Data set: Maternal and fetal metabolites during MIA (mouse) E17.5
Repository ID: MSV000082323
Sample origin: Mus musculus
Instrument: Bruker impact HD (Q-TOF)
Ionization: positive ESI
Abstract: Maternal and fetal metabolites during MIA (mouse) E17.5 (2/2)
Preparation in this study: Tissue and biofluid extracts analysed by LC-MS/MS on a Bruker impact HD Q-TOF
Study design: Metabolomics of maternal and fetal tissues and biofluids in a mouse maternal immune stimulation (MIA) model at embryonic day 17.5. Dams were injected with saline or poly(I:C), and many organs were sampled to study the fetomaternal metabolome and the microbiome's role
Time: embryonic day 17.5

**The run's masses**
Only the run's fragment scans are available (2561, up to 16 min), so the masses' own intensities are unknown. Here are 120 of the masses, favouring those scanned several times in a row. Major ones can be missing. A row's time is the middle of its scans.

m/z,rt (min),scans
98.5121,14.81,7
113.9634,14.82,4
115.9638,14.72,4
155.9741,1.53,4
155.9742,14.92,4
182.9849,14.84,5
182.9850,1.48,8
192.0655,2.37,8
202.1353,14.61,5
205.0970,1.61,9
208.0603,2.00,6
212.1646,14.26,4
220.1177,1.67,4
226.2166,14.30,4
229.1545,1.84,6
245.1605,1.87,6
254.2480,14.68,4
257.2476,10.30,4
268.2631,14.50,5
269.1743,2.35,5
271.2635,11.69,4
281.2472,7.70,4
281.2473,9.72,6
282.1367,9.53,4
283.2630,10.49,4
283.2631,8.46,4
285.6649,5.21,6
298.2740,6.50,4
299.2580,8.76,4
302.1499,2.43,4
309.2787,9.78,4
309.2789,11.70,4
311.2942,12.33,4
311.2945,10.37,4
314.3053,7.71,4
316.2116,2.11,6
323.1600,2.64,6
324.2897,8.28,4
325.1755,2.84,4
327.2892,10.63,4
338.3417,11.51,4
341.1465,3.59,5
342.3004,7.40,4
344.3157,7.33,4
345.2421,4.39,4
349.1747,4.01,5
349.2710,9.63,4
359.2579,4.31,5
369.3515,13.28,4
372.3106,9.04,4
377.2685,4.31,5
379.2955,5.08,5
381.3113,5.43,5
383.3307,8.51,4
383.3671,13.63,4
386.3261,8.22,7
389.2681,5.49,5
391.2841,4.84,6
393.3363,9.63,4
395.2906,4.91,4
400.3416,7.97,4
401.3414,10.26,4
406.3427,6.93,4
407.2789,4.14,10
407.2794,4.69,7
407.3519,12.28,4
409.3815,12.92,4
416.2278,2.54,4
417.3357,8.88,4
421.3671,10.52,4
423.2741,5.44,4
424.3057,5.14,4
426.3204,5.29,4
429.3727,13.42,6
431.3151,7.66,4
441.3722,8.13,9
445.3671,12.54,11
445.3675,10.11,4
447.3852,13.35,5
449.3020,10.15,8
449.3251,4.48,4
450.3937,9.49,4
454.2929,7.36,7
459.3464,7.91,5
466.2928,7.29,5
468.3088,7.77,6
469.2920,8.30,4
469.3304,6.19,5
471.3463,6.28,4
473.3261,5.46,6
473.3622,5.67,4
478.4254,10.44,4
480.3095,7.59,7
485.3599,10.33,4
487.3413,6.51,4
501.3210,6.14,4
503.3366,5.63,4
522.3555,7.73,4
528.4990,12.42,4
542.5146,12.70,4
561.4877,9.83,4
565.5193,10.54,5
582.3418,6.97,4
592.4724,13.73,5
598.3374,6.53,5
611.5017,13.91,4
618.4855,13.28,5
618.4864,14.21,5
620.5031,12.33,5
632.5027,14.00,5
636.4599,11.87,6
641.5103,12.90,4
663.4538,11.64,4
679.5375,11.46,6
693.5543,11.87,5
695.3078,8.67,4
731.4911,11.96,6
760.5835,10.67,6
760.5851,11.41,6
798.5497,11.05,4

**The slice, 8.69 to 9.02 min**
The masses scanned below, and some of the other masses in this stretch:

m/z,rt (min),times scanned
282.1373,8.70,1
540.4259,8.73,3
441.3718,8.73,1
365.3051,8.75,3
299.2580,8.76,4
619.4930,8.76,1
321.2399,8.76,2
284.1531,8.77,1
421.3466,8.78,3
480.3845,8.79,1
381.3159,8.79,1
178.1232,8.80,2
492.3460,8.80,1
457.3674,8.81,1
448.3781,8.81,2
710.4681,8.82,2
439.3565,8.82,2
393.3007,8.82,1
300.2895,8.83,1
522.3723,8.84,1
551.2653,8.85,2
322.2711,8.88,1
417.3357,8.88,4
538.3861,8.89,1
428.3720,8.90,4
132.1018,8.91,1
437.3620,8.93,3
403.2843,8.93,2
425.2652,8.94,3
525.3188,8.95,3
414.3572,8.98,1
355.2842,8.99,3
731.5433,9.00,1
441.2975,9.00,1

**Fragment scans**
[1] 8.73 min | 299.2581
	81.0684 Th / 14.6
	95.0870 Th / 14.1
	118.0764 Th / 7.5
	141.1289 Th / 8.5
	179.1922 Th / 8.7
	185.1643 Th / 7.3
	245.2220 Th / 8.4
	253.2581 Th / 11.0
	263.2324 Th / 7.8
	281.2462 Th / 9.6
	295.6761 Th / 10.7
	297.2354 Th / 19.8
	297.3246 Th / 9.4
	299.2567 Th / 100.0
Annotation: The ion is C18H35O3+.

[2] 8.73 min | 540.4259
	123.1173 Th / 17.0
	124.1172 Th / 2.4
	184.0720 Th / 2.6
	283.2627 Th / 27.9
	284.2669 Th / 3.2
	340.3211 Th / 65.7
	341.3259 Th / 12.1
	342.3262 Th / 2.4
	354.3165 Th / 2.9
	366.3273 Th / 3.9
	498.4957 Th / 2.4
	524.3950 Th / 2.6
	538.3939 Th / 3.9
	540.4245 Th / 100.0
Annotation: Likely formula C31H57NO6 ([M+H]+, ion C31H58NO6+). Likely class: Fatty Acyls.
Structure candidates for C31H57NO6 [M+H]+, most likely first:
  0.23 CCCCCCCCCCCCCCCC(=O)OCCN1C(C)(C)CC(OC(=O)CCC(=O)O)CC1(C)C (in silico)
  0.77 not listed
Peaks:
  123.1173 C9H15+
  283.2627 C18H35O2+
  340.3211 C21H42NO2+
  540.4245 precursor

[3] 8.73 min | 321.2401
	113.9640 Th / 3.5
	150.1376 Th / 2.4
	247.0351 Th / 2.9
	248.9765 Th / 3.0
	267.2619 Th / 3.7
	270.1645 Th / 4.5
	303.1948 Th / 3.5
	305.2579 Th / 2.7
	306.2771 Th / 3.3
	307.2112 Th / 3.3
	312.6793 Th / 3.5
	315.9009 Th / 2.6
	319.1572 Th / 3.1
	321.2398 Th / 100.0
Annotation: The ion is C18H34NaO3+. This ion alone may not settle the call.

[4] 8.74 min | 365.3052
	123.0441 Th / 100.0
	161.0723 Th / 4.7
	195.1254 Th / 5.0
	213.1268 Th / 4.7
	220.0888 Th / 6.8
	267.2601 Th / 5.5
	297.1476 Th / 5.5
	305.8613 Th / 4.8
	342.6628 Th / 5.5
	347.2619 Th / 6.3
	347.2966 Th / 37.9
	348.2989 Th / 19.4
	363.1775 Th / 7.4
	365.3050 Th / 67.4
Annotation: Likely formula C23H40O3 ([M+H]+, ion C23H41O3+). A better scan would help confirm this.
Peaks:
  123.0441 C7H7O2+
  365.3050 precursor

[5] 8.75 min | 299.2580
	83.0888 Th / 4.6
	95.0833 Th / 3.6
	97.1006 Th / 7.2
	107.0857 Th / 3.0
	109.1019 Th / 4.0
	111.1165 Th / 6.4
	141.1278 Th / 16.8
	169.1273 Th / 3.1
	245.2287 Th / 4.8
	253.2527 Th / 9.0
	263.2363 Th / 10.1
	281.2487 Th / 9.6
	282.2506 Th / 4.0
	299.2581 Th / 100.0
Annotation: Likely formula C18H34O3 ([M+H]+, ion C18H35O3+).
Structure candidates for C18H34O3 [M+H]+, most likely first:
  0.22 10-Oxooctadecanoic acid, CCCCCCCCC(=O)CCCCCCCCC(=O)O
  0.05 FA 18:1+1O, CCCCCCCCC1OC1CCCCCCCC(=O)O
  0.73 not listed
Peaks:
  97.1006 C7H13+
  107.0857 C8H11+
  109.1019 C8H13+
  111.1165 C8H15+
  141.1278 C9H17O+
  253.2527 C17H33O+ (loss of CH2O2)
  263.2363 C18H31O+ (loss of 2 H2O)
  299.2581 precursor

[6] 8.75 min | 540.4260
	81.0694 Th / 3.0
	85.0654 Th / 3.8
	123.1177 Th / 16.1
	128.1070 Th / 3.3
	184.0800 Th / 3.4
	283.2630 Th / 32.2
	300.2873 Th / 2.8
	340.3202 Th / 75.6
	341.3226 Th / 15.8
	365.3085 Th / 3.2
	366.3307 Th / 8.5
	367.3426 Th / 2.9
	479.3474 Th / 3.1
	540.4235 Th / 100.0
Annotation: Likely formula C31H57NO6 ([M+H]+, ion C31H58NO6+).
Structure candidates for C31H57NO6 [M+H]+, most likely first:
  0.23 CCCCCCCCCCCCCCCC(=O)OCCN1C(C)(C)CC(OC(=O)CCC(=O)O)CC1(C)C (in silico)
  0.77 not listed
Peaks:
  81.0694 C6H9+
  85.0654 C5H9O+
  128.1070 C7H14NO+
  283.2630 C18H35O2+
  340.3202 C21H42NO2+
  540.4235 precursor

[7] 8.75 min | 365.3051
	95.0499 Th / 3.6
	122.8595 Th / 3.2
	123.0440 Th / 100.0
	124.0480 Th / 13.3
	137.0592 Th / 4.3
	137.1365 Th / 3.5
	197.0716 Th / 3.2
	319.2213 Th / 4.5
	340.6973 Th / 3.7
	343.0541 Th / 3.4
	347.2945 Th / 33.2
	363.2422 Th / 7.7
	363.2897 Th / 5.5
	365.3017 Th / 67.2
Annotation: Precursor loses H2O to 347.2945. Fragments with one fitting formula: 123.0440 C7H7O2+.

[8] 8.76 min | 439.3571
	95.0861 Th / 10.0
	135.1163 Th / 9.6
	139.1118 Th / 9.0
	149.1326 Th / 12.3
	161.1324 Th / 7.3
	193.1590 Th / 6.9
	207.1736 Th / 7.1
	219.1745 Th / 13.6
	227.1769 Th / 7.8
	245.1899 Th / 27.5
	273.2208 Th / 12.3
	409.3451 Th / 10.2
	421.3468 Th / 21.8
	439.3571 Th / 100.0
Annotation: The ion is C30H47O2+.
Peaks:
  95.0861 C7H11+
  135.1163 C10H15+
  139.1118 C9H15O+
  149.1326 C11H17+
  161.1324 C12H17+
  193.1590 C13H21O+
  207.1736 C14H23O+
  219.1745 C15H23O+
  245.1899 C17H25O+
  273.2208 C19H29O+
  409.3451 C29H45O+ (loss of CH2O)
  421.3468 C30H45O+ (loss of H2O)
  439.3571 precursor

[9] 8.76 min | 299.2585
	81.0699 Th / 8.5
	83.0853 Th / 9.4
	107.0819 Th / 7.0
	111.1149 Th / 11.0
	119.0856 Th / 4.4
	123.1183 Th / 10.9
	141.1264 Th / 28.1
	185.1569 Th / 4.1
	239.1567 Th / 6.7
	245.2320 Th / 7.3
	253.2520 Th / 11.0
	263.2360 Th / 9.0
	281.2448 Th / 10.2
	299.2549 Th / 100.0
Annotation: Precursor loses CH2O2 to 253.2520. Fragments with one fitting formula: 83.0853 C6H11+, 81.0699 C6H9+.

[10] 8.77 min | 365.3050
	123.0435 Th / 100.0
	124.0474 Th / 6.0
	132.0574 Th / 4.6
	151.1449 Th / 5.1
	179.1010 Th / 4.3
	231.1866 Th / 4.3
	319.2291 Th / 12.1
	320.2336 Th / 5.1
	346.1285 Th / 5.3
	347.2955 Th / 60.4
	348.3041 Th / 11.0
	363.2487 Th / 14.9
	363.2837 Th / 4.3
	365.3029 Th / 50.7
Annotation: Precursor loses H2O to 347.2955. Fragments with one fitting formula: 123.0435 C7H7O2+.

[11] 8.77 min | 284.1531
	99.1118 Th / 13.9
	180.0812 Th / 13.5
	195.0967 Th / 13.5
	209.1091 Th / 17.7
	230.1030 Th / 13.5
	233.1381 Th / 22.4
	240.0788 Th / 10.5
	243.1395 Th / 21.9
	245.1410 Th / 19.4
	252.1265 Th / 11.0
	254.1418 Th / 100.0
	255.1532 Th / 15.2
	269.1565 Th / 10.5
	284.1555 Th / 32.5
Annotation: Precursor loses CH2O to 254.1418, CH4O to 252.1265.

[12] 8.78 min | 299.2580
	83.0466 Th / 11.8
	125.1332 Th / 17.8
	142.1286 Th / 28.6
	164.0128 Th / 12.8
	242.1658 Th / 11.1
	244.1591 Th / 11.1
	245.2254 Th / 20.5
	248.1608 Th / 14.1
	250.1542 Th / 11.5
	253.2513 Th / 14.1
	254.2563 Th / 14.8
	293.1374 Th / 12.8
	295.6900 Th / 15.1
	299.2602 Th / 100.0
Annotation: Precursor loses CH2O2 to 253.2513, 3 H2O to 245.2254.

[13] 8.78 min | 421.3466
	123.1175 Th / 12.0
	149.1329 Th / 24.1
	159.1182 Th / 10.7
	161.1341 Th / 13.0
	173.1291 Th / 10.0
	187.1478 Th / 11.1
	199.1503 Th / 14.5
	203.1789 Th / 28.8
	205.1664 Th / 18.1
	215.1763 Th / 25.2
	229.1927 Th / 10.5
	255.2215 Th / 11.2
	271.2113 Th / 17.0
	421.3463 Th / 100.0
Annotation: Tentative composition C30H45O+.

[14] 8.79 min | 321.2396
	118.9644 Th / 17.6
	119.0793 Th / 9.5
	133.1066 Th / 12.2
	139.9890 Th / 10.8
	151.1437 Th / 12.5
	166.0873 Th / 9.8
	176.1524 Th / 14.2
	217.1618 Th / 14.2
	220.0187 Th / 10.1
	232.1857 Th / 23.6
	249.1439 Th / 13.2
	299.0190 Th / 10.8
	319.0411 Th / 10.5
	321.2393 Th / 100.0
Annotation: Comes out with scan 5, and together they fit one molecule, C18H34O3, as [M+H]+ there and [M+Na]+ here. That would make the ion C18H34NaO3+.

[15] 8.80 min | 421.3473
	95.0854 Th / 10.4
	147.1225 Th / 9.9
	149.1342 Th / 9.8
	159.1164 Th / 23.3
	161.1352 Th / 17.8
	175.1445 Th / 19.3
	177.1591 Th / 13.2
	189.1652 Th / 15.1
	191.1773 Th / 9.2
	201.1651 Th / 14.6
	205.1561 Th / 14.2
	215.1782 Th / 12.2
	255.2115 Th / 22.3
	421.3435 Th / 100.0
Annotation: Fragments with one fitting formula: 159.1164 C12H15+, 95.0854 C7H11+.

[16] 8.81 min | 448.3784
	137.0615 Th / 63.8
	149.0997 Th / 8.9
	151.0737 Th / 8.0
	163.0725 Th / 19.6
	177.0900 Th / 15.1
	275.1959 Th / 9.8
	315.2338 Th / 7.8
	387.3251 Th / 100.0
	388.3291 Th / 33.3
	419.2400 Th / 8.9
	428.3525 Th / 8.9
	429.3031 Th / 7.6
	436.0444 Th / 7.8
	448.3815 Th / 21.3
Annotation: The ion is C28H50NO3+.

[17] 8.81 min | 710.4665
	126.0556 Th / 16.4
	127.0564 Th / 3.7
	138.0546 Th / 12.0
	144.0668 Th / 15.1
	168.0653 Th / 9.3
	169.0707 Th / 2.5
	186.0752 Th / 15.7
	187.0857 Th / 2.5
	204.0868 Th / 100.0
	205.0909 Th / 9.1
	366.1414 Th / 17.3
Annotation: Fragments with one fitting formula: 168.0653 C8H10NO3+, 138.0546 C7H8NO2+.

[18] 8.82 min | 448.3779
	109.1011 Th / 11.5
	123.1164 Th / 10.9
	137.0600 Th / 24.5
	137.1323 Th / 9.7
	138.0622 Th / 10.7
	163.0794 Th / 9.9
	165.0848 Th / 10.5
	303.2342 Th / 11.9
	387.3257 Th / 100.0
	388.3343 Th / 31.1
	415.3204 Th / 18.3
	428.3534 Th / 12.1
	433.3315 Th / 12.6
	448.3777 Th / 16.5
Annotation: Tentative composition C28H50NO3+.
Peaks:
  109.1011 C8H13+
  123.1164 C9H15+
  137.0600 C8H9O2+
  137.1323 C10H17+
  387.3257 C26H43O2+ (loss of C2H7NO)
  388.3343 C26H44O2+•
  448.3777 precursor

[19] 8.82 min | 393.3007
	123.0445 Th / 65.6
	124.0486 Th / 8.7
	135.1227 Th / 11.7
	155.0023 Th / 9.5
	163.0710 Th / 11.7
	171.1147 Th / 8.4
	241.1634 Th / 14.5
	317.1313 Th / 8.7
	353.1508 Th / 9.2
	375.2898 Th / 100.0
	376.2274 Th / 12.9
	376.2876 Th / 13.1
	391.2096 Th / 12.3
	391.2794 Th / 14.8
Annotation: Likely formula C24H40O4 ([M+H]+, ion C24H41O4+). A better scan would help confirm this.
Peaks:
  123.0445 C7H7O2+
  375.2898 C24H39O3+ (loss of H2O)

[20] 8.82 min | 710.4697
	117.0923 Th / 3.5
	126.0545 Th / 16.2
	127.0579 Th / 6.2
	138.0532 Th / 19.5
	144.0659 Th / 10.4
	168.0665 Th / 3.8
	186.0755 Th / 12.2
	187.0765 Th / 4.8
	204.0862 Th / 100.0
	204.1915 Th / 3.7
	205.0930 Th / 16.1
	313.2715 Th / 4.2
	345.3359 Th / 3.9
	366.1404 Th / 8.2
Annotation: Fragments with one fitting formula: 144.0659 C6H10NO3+, 126.0545 C6H8NO2+.

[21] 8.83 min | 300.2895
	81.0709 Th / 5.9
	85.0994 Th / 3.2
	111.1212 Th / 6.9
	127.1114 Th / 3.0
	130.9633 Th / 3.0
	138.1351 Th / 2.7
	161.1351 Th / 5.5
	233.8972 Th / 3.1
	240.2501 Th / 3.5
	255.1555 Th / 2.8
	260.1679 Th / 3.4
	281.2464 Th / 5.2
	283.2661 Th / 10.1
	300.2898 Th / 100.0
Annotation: The ion is C18H38NO2+.

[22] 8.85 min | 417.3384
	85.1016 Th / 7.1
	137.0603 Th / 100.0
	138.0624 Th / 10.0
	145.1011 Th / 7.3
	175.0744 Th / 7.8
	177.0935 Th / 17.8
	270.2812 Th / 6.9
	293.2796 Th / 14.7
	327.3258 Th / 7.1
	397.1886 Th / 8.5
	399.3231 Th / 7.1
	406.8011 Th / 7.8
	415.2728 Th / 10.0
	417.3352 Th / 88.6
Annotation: Fragments with one fitting formula: 145.1011 C11H13+, 85.1016 C6H13+.

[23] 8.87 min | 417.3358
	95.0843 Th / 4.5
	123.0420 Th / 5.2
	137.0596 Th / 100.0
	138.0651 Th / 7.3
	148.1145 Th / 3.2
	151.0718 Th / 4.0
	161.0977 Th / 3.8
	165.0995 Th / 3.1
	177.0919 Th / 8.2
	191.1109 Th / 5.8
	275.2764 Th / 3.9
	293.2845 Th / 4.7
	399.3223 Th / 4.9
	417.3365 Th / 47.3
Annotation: Likely formula C27H44O3 ([M+H]+, ion C27H45O3+).
Peaks:
  137.0596 C8H9O2+
  293.2845 C20H37O+
  417.3365 precursor

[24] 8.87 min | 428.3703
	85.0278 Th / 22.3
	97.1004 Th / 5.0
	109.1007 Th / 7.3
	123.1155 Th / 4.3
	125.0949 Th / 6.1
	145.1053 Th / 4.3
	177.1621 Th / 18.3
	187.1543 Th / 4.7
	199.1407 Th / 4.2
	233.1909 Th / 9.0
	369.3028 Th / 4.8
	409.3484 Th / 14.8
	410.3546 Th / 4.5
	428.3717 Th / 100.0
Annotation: Fragments with one fitting formula: 109.1007 C8H13+, 85.0278 C4H5O2+.

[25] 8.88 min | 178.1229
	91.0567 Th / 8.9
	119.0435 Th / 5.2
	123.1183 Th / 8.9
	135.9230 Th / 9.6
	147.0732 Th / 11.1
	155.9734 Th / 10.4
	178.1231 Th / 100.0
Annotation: The ion is C11H16NO+. A better scan would help confirm this.

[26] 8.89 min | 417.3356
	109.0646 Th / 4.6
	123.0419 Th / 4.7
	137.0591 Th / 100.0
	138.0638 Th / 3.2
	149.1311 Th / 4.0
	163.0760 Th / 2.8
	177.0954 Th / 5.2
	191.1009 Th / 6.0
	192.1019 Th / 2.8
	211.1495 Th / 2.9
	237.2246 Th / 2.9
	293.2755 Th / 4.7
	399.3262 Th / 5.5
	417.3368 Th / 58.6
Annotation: Likely formula C27H44O3 ([M+H]+, ion C27H45O3+).
Peaks:
  109.0646 C7H9O+
  137.0591 C8H9O2+
  399.3262 C27H43O2+ (loss of H2O)
  417.3368 precursor

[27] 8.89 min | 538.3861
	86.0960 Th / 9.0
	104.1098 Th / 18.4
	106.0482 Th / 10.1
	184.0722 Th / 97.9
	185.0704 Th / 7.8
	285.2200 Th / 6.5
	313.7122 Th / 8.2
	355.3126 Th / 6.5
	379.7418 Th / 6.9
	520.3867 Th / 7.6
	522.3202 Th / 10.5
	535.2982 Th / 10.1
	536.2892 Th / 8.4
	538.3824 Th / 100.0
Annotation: Fragments with one fitting formula: 86.0960 C5H12N+.

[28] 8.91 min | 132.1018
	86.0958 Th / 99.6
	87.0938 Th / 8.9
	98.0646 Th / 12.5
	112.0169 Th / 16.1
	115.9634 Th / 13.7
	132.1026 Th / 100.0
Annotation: Likely formula C6H13NO2 ([M+H]+, ion C6H14NO2+).
Peaks:
  86.0958 C5H12N+ (loss of CH2O2)
  132.1026 precursor

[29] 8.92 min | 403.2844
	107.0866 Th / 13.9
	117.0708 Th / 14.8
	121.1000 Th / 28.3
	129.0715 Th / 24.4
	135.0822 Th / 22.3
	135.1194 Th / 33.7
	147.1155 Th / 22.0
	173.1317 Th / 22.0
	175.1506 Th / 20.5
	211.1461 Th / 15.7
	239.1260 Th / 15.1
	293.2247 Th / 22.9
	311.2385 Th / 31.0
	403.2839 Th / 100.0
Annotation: Tentative composition C25H39O4+.

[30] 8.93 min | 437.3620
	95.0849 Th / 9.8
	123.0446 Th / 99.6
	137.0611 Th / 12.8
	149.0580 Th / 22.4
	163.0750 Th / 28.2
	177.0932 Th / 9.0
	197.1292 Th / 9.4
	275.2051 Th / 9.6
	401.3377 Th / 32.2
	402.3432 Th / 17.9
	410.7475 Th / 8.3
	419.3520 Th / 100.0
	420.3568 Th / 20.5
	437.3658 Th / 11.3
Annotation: Likely formula C27H48O4 ([M+H]+, ion C27H49O4+).
Peaks:
  95.0849 C7H11+
  123.0446 C7H7O2+
  163.0750 C10H11O2+
  419.3520 C27H47O3+ (loss of H2O)
  437.3658 precursor

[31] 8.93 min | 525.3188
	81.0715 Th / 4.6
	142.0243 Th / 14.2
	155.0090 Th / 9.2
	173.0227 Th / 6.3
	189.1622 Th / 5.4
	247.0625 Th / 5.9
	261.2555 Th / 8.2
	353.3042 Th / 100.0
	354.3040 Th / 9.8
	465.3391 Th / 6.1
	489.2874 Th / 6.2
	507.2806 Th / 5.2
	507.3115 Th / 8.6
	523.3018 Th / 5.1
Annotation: Likely formula C25H49O9P ([M+H]+, ion C25H50O9P+).
Peaks:
  353.3042 C22H41O3+

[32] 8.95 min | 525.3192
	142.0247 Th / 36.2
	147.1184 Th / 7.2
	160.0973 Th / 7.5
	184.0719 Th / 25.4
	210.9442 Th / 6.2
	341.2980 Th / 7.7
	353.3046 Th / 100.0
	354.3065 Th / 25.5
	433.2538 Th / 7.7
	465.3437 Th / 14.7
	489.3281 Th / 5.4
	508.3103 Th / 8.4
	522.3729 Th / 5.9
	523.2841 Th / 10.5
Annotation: Likely formula C25H49O9P ([M+H]+, ion C25H50O9P+).
Structure candidates for C25H49O9P [M+H]+, most likely first:
  0.20 CCCCCCC1CC1CCCCCCCCCC(=O)OCC(O)COP(=O)(O)OCC(O)CO
  0.17 CCCCCCCCC1CC1CCCCCCCC(=O)OCC(O)COP(=O)(O)OCC(O)CO
  0.03 CCCCCCCCC1CC1CCCCCCCC(=O)OC(CO)COP(=O)(O)OCC(O)CO
  0.60 not listed
Peaks:
  353.3046 C22H41O3+

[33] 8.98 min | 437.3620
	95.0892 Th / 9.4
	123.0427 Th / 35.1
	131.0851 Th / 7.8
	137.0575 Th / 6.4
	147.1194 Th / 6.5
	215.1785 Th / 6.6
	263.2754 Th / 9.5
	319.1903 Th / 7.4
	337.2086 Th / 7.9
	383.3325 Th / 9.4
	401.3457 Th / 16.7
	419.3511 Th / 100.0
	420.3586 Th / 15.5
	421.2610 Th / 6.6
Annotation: Likely formula C27H48O4 ([M+H]+, ion C27H49O4+).
Peaks:
  131.0851 C10H11+
  215.1785 C16H23+
  419.3511 C27H47O3+ (loss of H2O)
  420.3586 C27H48O3+•

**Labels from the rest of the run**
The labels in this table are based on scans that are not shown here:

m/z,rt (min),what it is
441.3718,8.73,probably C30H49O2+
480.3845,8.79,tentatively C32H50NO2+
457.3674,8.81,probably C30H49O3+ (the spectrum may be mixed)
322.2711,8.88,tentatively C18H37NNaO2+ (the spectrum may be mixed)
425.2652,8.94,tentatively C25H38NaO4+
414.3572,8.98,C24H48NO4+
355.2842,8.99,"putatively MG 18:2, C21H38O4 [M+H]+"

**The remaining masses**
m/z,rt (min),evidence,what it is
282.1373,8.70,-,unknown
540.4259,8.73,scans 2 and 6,probably C31H57NO6 [M+H]+
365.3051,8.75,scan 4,probably C23H40O3 [M+H]+
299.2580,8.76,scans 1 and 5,probably C18H34O3 [M+H]+
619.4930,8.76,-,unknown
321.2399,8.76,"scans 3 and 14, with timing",probably [M+Na]+ of the molecule that gives 299.2580 (C18H34O3)
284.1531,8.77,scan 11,unknown
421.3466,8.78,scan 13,tentatively C30H45O+
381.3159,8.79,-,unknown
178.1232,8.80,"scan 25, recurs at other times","probably C11H16NO+ (perhaps background, or a peak's tail)"
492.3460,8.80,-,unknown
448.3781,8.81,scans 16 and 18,probably C28H50NO3+
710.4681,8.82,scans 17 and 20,unknown
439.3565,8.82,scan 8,C30H47O2+
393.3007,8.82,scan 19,probably C24H40O4 [M+H]+
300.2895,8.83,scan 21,probably C18H38NO2+
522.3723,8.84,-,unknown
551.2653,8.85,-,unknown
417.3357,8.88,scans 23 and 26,probably C27H44O3 [M+H]+
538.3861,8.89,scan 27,unknown
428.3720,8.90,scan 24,unknown
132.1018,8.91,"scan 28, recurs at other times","probably C6H13NO2 [M+H]+ (perhaps background, or a peak's tail)"
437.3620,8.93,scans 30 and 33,probably C27H48O4 [M+H]+
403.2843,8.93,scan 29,tentatively C25H39O4+
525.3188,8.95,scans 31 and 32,probably C25H49O9P [M+H]+
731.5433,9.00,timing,probably [2M+Na]+ of the molecule that gives 355.2842 (putatively MG 18:2)
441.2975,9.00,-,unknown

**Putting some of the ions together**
- At 8.76 min, 2 masses probably come from one molecule, C18H34O3: 299.2580 [M+H]+ and 321.2399 [M+Na]+.
- At 8.99 min, 2 masses probably come from one molecule, putatively MG 18:2 (C21H38O4): 355.2842 [M+H]+ and 731.5433 [2M+Na]+.